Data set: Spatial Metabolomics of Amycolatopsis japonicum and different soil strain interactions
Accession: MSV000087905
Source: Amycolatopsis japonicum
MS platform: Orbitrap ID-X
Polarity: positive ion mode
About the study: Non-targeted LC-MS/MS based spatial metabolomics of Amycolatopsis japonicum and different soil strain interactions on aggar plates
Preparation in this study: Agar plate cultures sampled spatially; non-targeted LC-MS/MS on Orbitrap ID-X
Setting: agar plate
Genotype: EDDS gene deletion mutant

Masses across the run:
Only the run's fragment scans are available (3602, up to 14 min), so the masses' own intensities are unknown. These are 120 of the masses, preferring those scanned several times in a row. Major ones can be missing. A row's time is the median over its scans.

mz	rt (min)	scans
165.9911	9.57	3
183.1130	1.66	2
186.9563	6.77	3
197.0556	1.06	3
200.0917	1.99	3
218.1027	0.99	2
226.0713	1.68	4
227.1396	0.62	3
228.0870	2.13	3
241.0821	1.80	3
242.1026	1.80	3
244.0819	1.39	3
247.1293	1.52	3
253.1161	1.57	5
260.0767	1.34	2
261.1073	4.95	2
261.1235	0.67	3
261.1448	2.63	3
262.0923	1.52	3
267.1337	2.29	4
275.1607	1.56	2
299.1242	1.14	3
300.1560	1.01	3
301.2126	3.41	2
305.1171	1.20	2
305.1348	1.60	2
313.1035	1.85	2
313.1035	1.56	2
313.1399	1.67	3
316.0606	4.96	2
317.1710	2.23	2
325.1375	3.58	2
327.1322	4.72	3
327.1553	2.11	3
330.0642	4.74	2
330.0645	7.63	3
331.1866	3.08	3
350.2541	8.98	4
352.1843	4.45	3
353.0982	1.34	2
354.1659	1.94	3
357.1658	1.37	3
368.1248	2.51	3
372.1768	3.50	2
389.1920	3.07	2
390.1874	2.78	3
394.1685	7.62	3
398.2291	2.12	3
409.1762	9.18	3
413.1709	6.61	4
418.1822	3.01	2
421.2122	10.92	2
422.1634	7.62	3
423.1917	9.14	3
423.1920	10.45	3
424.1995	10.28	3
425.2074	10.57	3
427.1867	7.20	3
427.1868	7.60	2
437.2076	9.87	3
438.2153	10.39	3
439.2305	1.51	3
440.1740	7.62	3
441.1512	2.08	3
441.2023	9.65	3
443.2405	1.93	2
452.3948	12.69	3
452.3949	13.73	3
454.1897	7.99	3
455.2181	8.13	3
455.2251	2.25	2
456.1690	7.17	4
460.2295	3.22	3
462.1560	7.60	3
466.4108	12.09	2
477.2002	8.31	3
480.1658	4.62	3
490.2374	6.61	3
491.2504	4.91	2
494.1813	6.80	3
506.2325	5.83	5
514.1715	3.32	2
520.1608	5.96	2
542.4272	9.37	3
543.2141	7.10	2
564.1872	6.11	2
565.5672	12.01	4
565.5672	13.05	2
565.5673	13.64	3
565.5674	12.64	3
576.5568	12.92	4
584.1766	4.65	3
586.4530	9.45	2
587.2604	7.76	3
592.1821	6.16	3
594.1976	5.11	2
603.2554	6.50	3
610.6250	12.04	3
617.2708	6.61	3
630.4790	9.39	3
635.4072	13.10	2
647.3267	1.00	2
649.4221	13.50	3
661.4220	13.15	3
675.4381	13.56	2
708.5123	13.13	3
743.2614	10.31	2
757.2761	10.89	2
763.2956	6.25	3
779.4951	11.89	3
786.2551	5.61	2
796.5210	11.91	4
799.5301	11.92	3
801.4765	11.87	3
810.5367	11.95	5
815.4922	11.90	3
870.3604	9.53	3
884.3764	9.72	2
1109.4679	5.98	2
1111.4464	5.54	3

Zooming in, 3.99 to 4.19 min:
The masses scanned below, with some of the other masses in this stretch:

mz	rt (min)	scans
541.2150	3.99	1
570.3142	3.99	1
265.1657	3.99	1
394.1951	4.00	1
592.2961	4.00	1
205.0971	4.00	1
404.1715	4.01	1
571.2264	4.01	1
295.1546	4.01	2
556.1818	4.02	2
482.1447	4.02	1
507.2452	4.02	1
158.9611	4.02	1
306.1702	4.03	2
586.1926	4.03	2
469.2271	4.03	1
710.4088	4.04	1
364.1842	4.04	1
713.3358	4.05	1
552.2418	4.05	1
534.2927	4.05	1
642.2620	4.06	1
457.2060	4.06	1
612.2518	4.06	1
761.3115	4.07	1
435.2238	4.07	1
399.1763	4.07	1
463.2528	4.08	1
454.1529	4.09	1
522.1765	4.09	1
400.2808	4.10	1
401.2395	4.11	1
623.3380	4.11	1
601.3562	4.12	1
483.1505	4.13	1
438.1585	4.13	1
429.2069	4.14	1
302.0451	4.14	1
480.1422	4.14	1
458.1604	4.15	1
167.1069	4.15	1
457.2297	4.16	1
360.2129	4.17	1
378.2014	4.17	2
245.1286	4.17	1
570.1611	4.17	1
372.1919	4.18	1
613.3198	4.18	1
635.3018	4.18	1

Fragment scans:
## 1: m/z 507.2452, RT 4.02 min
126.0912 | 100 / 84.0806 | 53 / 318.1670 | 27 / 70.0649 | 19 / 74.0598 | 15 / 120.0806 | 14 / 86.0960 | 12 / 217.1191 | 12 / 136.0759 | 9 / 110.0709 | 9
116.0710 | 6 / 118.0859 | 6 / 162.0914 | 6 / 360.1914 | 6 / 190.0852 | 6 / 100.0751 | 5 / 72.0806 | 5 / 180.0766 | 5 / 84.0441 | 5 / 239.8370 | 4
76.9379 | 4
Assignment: Best ion formula, uncertain: C24H35N4O8+. This spectrum alone may not be enough to confirm it.
Ranked candidates for C24H34N4O8 [M+H]+:
- CC(C)C(NC(=O)C1CCCN1C(=O)C(N)Cc1ccc(O)cc1)C(=O)NC(CCC(=O)O)C(=O)O (in silico), p=0.11
- not listed, p=0.89
Peak assignments:
- 70.0649 = C4H8N+
- 72.0806 = C4H10N+
- 74.0598 = C3H8NO+
- 84.0441 = C4H6NO+
- 84.0806 = C5H10N+
- 86.0960 = C5H12N+
- 100.0751 = C5H10NO+
- 110.0709 = C5H8N3+
- 116.0710 = C5H10NO2+
- 118.0859 = C5H12NO2+
- 120.0806 = C8H10N+
- 126.0912 = C7H12NO+
- 136.0759 = C8H10NO+
- 162.0914 = C10H12NO+
- 180.0766 = C8H10N3O2+
- 217.1191 = C9H17N2O4+
- 360.1914 = C19H26N3O4+

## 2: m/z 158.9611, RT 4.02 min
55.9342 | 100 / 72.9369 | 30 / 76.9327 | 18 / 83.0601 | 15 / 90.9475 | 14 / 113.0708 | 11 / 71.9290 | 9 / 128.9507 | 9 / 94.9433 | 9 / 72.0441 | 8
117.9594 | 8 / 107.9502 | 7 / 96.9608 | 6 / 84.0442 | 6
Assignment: Reads as inorganic or metal-containing ion.

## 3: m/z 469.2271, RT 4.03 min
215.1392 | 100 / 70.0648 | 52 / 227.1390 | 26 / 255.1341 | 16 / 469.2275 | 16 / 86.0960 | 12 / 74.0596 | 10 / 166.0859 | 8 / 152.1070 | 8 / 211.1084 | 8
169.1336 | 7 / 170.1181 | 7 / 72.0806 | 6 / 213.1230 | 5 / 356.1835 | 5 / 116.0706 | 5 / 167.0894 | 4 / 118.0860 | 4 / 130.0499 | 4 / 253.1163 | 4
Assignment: Low-mass fragments fit 169.1336 C9H17N2O+, 152.1070 C9H14NO+, 86.0960 C5H12N+, 74.0596 C3H8NO+, 72.0806 C4H10N+, 70.0648 C4H8N+. Candidate ion formulas, none certain: C25H33N4O3S+, score 0.16.

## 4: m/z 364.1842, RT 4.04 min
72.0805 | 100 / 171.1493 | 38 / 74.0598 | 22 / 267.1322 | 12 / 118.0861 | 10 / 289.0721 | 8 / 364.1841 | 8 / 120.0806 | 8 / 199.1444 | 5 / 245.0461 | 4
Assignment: Likely formula C16H27N3O5 ([M+Na]+, ion C16H27N3NaO5+). Another ion of the same compound would help confirm this.
Peak assignments:
- 72.0805 = C4H10N+
- 74.0598 = C3H8NO+
- 118.0861 = C5H12NO2+
- 120.0806 = C8H10N+
- 171.1493 = C9H19N2O+
- 199.1444 = C10H19N2O2+
- 267.1322 = C11H20N2NaO4+ (loss of C5H7NO)
- 364.1841 = C16H27N3NaO5+ precursor

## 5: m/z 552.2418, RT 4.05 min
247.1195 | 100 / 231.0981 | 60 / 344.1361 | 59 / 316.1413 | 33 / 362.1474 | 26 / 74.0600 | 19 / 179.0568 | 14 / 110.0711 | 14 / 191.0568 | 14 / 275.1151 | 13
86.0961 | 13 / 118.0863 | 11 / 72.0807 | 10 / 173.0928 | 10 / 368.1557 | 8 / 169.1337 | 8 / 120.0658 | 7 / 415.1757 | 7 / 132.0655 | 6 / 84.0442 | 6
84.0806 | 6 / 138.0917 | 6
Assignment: Low-mass fragments fit 169.1337 C9H17N2O+, 138.0917 C8H12NO+, 132.0655 C5H10NO3+, 120.0658 C4H10NO3+, 118.0863 C5H12NO2+, 110.0711 C5H8N3+, 86.0961 C5H12N+, 84.0806 C5H10N+, 84.0442 C4H6NO+, 74.0600 C3H8NO+, 72.0807 C4H10N+.

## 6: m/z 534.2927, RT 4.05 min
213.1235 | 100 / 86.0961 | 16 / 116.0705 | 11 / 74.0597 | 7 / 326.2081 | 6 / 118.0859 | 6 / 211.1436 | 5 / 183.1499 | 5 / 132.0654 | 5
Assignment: Likely formula C26H39N5O7 ([M+H]+, ion C26H40N5O7+).
Peak assignments:
- 74.0597 = C3H8NO+
- 86.0961 = C5H12N+
- 116.0705 = C5H10NO2+
- 118.0859 = C5H12NO2+
- 132.0654 = C5H10NO3+
- 183.1499 = C10H19N2O+
- 211.1436 = C11H19N2O2+
- 213.1235 = C10H17N2O3+
- 326.2081 = C16H28N3O4+

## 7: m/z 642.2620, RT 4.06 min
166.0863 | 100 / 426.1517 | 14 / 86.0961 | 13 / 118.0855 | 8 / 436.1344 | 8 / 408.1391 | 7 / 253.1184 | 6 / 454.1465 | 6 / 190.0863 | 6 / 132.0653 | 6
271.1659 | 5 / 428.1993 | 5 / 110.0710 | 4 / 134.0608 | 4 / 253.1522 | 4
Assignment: Low-mass fragments fit 166.0863 C9H12NO2+, 132.0653 C5H10NO3+, 86.0961 C5H12N+.

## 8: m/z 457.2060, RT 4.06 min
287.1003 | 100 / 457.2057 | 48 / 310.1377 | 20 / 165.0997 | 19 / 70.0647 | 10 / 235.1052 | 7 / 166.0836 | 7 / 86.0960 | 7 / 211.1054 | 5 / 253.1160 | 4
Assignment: Best ion formula, uncertain: C21H30N4NaO6+.
Peak assignments:
- 70.0647 = C4H8N+
- 86.0960 = C5H12N+
- 165.0997 = C7H14N2NaO+
- 166.0836 = C7H13NNaO2+
- 211.1054 = C8H16N2NaO3+
- 235.1052 = C10H16N2NaO3+
- 253.1160 = C10H18N2NaO4+
- 287.1003 = C13H16N2NaO4+
- 310.1377 = C12H21N3NaO5+
- 457.2057 = C21H30N4NaO6+ precursor

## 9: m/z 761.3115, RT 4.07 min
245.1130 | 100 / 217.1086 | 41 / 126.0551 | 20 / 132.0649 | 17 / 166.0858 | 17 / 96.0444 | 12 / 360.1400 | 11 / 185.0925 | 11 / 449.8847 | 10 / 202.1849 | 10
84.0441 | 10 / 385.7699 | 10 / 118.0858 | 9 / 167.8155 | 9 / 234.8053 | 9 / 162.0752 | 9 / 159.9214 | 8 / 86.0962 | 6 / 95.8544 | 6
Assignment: Low-mass fragments fit 132.0649 C5H10NO3+, 126.0551 C6H8NO2+, 118.0858 C5H12NO2+, 96.0444 C5H6NO+, 86.0962 C5H12N+, 84.0441 C4H6NO+.

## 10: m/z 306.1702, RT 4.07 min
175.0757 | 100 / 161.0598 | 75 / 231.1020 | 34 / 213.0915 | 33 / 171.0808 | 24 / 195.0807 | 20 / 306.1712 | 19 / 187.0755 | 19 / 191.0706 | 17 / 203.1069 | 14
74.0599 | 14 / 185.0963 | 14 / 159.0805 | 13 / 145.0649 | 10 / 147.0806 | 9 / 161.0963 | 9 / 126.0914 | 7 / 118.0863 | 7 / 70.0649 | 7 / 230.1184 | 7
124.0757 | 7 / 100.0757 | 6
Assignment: Composition C17H24NO4+; not identified further.
Peak assignments:
- 70.0649 = C4H8N+
- 74.0599 = C3H8NO+
- 100.0757 = C5H10NO+
- 118.0863 = C5H12NO2+
- 124.0757 = C7H10NO+
- 126.0914 = C7H12NO+
- 145.0649 = C10H9O+
- 147.0806 = C10H11O+
- 159.0805 = C11H11O+
- 161.0598 = C10H9O2+
- 161.0963 = C11H13O+
- 171.0808 = C12H11O+
- 175.0757 = C11H11O2+
- 185.0963 = C13H13O+
- 187.0755 = C12H11O2+
- 191.0706 = C11H11O3+
- 195.0807 = C14H11O+
- 203.1069 = C13H15O2+
- 213.0915 = C14H13O2+
- 230.1184 = C14H16NO2+ (loss of C3H8O2)
- 231.1020 = C14H15O3+ (loss of C3H9NO)
- 306.1712 = C17H24NO4+ precursor

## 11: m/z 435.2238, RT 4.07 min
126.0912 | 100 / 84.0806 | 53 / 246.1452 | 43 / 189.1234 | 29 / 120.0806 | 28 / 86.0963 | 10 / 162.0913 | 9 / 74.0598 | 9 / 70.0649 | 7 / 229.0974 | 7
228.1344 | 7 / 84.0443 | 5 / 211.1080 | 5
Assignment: Likely formula C21H30N4O6 ([M+H]+, ion C21H31N4O6+).
Ranked candidates for C21H30N4O6 [M+H]+:
- CC(=O)NCCCCC(NC(=O)CNC(=O)C(Cc1ccccc1)NC(C)=O)C(=O)O (in silico), p=0.10
- not listed, p=0.90
Peak assignments:
- 70.0649 = C4H8N+
- 74.0598 = C3H8NO+
- 84.0443 = C4H6NO+
- 84.0806 = C5H10N+
- 86.0963 = C5H12N+
- 120.0806 = C8H10N+
- 126.0912 = C7H12NO+
- 162.0913 = C10H12NO+
- 189.1234 = C8H17N2O3+
- 211.1080 = C10H15N2O3+
- 228.1344 = C10H18N3O3+
- 229.0974 = C13H13N2O2+
- 246.1452 = C10H20N3O4+

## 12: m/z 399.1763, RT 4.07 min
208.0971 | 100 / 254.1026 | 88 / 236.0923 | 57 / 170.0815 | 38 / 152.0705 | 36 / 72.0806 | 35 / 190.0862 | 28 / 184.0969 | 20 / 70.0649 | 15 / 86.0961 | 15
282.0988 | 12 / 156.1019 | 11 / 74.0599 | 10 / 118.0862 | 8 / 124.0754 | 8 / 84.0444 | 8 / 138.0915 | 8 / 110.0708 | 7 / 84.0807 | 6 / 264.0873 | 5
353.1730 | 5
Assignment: Best ion formula, uncertain: C18H27N2O8+.
Peak assignments:
- 70.0649 = C4H8N+
- 72.0806 = C4H10N+
- 74.0599 = C3H8NO+
- 84.0444 = C4H6NO+
- 84.0807 = C5H10N+
- 86.0961 = C5H12N+
- 118.0862 = C5H12NO2+
- 124.0754 = C7H10NO+
- 138.0915 = C8H12NO+
- 152.0705 = C8H10NO2+
- 156.1019 = C8H14NO2+
- 170.0815 = C8H12NO3+
- 184.0969 = C9H14NO3+
- 190.0862 = C11H12NO2+
- 208.0971 = C11H14NO3+
- 236.0923 = C12H14NO4+
- 254.1026 = C12H16NO5+
- 264.0873 = C13H14NO5+
- 282.0988 = C16H14N2O3+•

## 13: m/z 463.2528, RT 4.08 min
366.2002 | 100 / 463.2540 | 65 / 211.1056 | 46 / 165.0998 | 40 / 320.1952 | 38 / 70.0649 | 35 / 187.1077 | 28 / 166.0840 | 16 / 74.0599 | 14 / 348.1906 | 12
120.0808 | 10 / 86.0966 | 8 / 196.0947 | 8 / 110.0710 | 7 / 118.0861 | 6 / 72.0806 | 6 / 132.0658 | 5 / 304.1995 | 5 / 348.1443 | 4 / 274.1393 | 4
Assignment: Low-mass fragments fit 120.0808 C8H10N+, 118.0861 C5H12NO2+, 110.0710 C5H8N3+, 86.0966 C5H12N+, 74.0599 C3H8NO+, 72.0806 C4H10N+, 70.0649 C4H8N+.

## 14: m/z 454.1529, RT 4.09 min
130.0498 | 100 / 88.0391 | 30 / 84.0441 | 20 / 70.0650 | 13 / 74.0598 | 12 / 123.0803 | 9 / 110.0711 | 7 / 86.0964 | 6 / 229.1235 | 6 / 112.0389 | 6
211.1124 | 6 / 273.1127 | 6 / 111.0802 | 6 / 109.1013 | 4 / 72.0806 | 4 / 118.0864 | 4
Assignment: Low-mass fragments fit 130.0498 C5H8NO3+, 123.0803 C8H11O+, 112.0389 C5H6NO2+, 111.0802 C7H11O+, 110.0711 C5H8N3+, 88.0391 C3H6NO2+, 86.0964 C5H12N+, 84.0441 C4H6NO+, 74.0598 C3H8NO+, 70.0650 C4H8N+. Candidate ion formulas, none certain: C24H25ClN3O4+, score 0.08.

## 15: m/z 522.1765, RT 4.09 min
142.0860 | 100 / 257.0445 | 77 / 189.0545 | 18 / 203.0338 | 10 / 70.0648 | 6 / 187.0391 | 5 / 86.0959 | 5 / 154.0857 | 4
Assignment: Low-mass fragments fit 142.0860 C7H12NO2+, 70.0648 C4H8N+. Candidate ion formulas, none certain: C20H32N3O11S+, score 0.10.

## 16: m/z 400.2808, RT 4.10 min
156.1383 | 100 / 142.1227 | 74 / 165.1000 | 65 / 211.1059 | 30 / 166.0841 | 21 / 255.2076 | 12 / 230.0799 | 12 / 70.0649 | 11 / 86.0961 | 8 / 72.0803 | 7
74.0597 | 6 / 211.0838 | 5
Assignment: Low-mass fragments fit 156.1383 C9H18NO+, 142.1227 C8H16NO+, 86.0961 C5H12N+, 74.0597 C3H8NO+, 72.0803 C4H10N+, 70.0649 C4H8N+. Candidate ion formulas, none certain: C20H38N3O5+, score 0.28.

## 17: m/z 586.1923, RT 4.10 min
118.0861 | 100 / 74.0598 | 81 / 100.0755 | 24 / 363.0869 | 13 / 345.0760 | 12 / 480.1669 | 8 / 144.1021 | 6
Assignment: Likely formula C29H31NO12 ([M+H]+, ion C29H32NO12+).
Peak assignments:
- 74.0598 = C3H8NO+
- 100.0755 = C5H10NO+
- 118.0861 = C5H12NO2+
- 144.1021 = C7H14NO2+
- 345.0760 = C21H13O5+
- 363.0869 = C21H15O6+

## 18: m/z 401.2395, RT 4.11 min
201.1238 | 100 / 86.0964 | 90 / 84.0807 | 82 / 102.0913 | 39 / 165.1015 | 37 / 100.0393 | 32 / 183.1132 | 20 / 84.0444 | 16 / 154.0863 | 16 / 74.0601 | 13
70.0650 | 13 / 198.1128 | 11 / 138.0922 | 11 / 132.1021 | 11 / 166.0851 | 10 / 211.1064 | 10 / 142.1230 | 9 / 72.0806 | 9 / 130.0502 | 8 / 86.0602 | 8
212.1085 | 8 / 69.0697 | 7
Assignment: Formula C18H32N4O6, ion [M+H]+. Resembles Bisucaberin (O=C1CCC(=O)N(O)CCCCCNC(=O)CCC(=O)N(O)CCCCCN1) but not peak for peak; possibly an isomer.
Peak assignments:
- 70.0650 = C4H8N+
- 72.0806 = C4H10N+
- 84.0444 = C4H6NO+
- 84.0807 = C5H10N+
- 86.0964 = C5H12N+
- 100.0393 = C4H6NO2+
- 102.0913 = C5H12NO+
- 130.0502 = C5H8NO3+
- 138.0922 = C8H12NO+
- 154.0863 = C8H12NO2+
- 165.1015 = C9H13N2O+
- 166.0851 = C7H10N4O+•
- 183.1132 = C9H15N2O2+
- 201.1238 = C9H17N2O3+

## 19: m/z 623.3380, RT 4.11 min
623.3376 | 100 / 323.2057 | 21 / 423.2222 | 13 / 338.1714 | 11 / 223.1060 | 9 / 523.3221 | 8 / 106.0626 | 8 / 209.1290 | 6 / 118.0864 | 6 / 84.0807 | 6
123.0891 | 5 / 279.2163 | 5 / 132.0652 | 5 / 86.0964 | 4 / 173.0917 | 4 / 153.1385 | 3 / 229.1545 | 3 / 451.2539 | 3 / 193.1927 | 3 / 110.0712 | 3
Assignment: Likely formula C27H48N6O9 ([M+Na]+, ion C27H48N6NaO9+).
Peak assignments:
- 84.0807 = C5H10N+
- 86.0964 = C5H12N+
- 106.0626 = C5H9NNa+
- 110.0712 = C5H8N3+
- 118.0864 = C5H12NO2+
- 123.0891 = C5H12N2Na+
- 132.0652 = C5H10NO3+
- 153.1385 = C9H17N2+
- 173.0917 = C7H13N2O3+
- 209.1290 = C11H17N2O2+
- 223.1060 = C9H16N2NaO3+
- 229.1545 = C11H21N2O3+
- 623.3376 = C27H48N6NaO9+ precursor

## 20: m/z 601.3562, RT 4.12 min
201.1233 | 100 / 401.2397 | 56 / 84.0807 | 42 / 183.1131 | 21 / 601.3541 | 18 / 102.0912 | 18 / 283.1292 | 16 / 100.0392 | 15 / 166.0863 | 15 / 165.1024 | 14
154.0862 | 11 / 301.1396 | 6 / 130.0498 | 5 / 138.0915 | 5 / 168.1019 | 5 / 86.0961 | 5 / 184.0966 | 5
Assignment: Comes out with scan 19, and the two masses fit one molecule, C27H48N6O9, as [M+Na]+ there and [M+H]+ here. [M+H]+, C27H48N6O9, O=C1CCC(=O)NCCCCCN(O)C(=O)CCC(=O)NCCCCCN(O)C(=O)CCC(=O)NCCCCCN1O, deferrioxamine E [level 2].
Peak assignments:
- 84.0807 = C5H10N+
- 86.0961 = C5H12N+
- 100.0392 = C4H6NO2+
- 102.0912 = C5H12NO+
- 130.0498 = C5H8NO3+
- 138.0915 = C8H12NO+
- 154.0862 = C8H12NO2+
- 165.1024 = C9H13N2O+
- 166.0863 = C9H12NO2+
- 168.1019 = C9H14NO2+
- 183.1131 = C9H15N2O2+
- 184.0966 = C9H14NO3+
- 201.1233 = C9H17N2O3+
- 401.2397 = C18H33N4O6+
- 601.3541 = C27H49N6O9+ precursor

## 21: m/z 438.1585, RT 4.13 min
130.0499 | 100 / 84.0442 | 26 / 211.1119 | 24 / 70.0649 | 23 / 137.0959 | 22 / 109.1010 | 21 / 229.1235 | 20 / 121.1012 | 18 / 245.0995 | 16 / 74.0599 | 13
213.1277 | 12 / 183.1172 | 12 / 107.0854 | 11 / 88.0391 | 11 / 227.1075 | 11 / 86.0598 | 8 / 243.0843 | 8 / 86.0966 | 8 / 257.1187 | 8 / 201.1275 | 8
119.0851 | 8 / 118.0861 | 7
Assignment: Likely formula C21H27NO7S ([M+H]+, ion C21H28NO7S+).
Peak assignments:
- 70.0649 = C4H8N+
- 74.0599 = C3H8NO+
- 84.0442 = C4H6NO+
- 86.0598 = C4H8NO+
- 86.0966 = C5H12N+
- 88.0391 = C3H6NO2+
- 107.0854 = C8H11+
- 109.1010 = C8H13+
- 118.0861 = C5H12NO2+
- 119.0851 = C9H11+
- 121.1012 = C9H13+
- 130.0499 = C5H8NO3+
- 137.0959 = C9H13O+
- 183.1172 = C14H15+
- 201.1275 = C14H17O+
- 211.1119 = C15H15O+
- 213.1277 = C15H17O+
- 227.1075 = C15H15O2+
- 243.0843 = C15H15OS+
- 245.0995 = C15H17OS+

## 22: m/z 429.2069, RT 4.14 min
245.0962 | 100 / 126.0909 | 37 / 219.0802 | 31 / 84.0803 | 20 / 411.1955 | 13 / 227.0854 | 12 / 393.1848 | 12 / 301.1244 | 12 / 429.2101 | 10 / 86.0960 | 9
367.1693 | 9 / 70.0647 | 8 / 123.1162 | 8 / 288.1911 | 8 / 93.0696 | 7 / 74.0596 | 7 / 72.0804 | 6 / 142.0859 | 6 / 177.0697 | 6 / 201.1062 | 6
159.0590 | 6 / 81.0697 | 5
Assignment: Losses from the precursor: H2O to 411.1955, 2 H2O to 393.1848. Low-mass fragments fit 142.0859 C7H12NO2+, 126.0909 C7H12NO+, 93.0696 C7H9+, 86.0960 C5H12N+, 84.0803 C5H10N+, 81.0697 C6H9+, 74.0596 C3H8NO+, 72.0804 C4H10N+, 70.0647 C4H8N+.

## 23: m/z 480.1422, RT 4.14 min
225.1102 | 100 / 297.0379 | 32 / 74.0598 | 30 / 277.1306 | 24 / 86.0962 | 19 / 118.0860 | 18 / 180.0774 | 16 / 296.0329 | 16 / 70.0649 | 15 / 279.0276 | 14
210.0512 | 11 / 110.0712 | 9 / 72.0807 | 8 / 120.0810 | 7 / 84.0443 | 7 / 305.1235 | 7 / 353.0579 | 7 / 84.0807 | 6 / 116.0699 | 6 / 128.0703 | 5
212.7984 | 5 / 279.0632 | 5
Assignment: Low-mass fragments fit 128.0703 C6H10NO2+, 120.0810 C8H10N+, 118.0860 C5H12NO2+, 110.0712 C5H8N3+, 86.0962 C5H12N+, 84.0807 C5H10N+, 84.0443 C4H6NO+, 74.0598 C3H8NO+, 72.0807 C4H10N+, 70.0649 C4H8N+.

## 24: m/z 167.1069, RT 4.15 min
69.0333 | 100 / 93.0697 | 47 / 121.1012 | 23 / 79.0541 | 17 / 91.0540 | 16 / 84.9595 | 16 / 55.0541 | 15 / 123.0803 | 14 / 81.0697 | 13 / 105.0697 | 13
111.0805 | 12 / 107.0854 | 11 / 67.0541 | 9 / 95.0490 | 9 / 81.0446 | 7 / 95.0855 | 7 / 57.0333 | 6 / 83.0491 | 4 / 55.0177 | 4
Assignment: Composition C10H15O2+; not identified further. May be an in-source fragment.
Peak assignments:
- 55.0177 = C3H3O+
- 55.0541 = C4H7+
- 57.0333 = C3H5O+
- 67.0541 = C5H7+
- 69.0333 = C4H5O+ (loss of C6H10O)
- 79.0541 = C6H7+ (loss of C4H8O2)
- 81.0697 = C6H9+ (loss of C4H6O2)
- 83.0491 = C5H7O+ (loss of C5H8O)
- 91.0540 = C7H7+ (loss of C3H8O2)
- 93.0697 = C7H9+ (loss of C3H6O2)
- 95.0490 = C6H7O+ (loss of C4H8O)
- 95.0855 = C7H11+ (loss of C3H4O2)
- 105.0697 = C8H9+ (loss of C2H6O2)
- 107.0854 = C8H11+ (loss of C2H4O2)
- 111.0805 = C7H11O+ (loss of C3H4O)
- 121.1012 = C9H13+ (loss of CH2O2)
- 123.0803 = C8H11O+ (loss of C2H4O)

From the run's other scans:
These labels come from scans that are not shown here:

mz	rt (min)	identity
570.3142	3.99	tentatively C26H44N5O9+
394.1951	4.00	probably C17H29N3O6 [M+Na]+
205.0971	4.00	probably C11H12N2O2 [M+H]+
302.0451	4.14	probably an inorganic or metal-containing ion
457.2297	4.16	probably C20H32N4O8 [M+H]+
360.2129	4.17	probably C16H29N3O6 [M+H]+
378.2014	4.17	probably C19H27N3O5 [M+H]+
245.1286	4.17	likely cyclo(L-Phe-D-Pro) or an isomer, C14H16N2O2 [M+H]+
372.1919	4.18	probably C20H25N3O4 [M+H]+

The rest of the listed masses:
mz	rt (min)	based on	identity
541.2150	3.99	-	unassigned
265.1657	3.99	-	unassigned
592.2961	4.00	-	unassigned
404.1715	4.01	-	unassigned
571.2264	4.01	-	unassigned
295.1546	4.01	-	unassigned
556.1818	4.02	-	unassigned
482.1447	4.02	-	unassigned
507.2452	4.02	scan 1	tentatively C24H35N4O8+
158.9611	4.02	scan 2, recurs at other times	probably an inorganic or metal-containing ion (perhaps background, or a peak's tail)
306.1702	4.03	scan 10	C17H24NO4+
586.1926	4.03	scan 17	probably C29H31NO12 [M+H]+
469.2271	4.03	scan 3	unassigned
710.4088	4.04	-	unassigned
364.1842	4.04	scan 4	probably C16H27N3O5 [M+Na]+
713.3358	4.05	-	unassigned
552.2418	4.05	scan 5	unassigned
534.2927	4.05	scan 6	probably C26H39N5O7 [M+H]+
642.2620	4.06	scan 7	unassigned
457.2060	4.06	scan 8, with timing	probably [M+Na]+ of the molecule that gives 435.2238 (C21H30N4O6)
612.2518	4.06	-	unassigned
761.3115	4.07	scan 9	unassigned
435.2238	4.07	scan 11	probably C21H30N4O6 [M+H]+
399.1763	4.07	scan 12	tentatively C18H27N2O8+
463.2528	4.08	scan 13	unassigned
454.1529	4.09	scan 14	unassigned
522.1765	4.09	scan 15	unassigned
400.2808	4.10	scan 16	unassigned
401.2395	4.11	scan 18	tentatively Bisucaberin or an isomer, C18H32N4O6 [M+H]+
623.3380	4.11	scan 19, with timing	probably [M+Na]+ of the molecule that gives 601.3562 (putatively deferrioxamine E)
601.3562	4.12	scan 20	putatively deferrioxamine E, C27H48N6O9 [M+H]+
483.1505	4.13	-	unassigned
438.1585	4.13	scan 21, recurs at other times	probably C21H27NO7S [M+H]+ (perhaps background, or a peak's tail)
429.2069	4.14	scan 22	unassigned
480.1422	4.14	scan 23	unassigned
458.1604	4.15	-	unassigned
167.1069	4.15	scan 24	C10H15O2+
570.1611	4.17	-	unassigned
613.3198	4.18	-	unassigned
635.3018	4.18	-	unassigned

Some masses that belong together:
- At 4.07 min, 2 masses probably come from one molecule, C21H30N4O6: 435.2238 [M+H]+ and 457.2060 [M+Na]+.
- At 4.12 min, 2 masses probably come from one molecule, putatively deferrioxamine E (C27H48N6O9): 601.3562 [M+H]+ and 623.3380 [M+Na]+.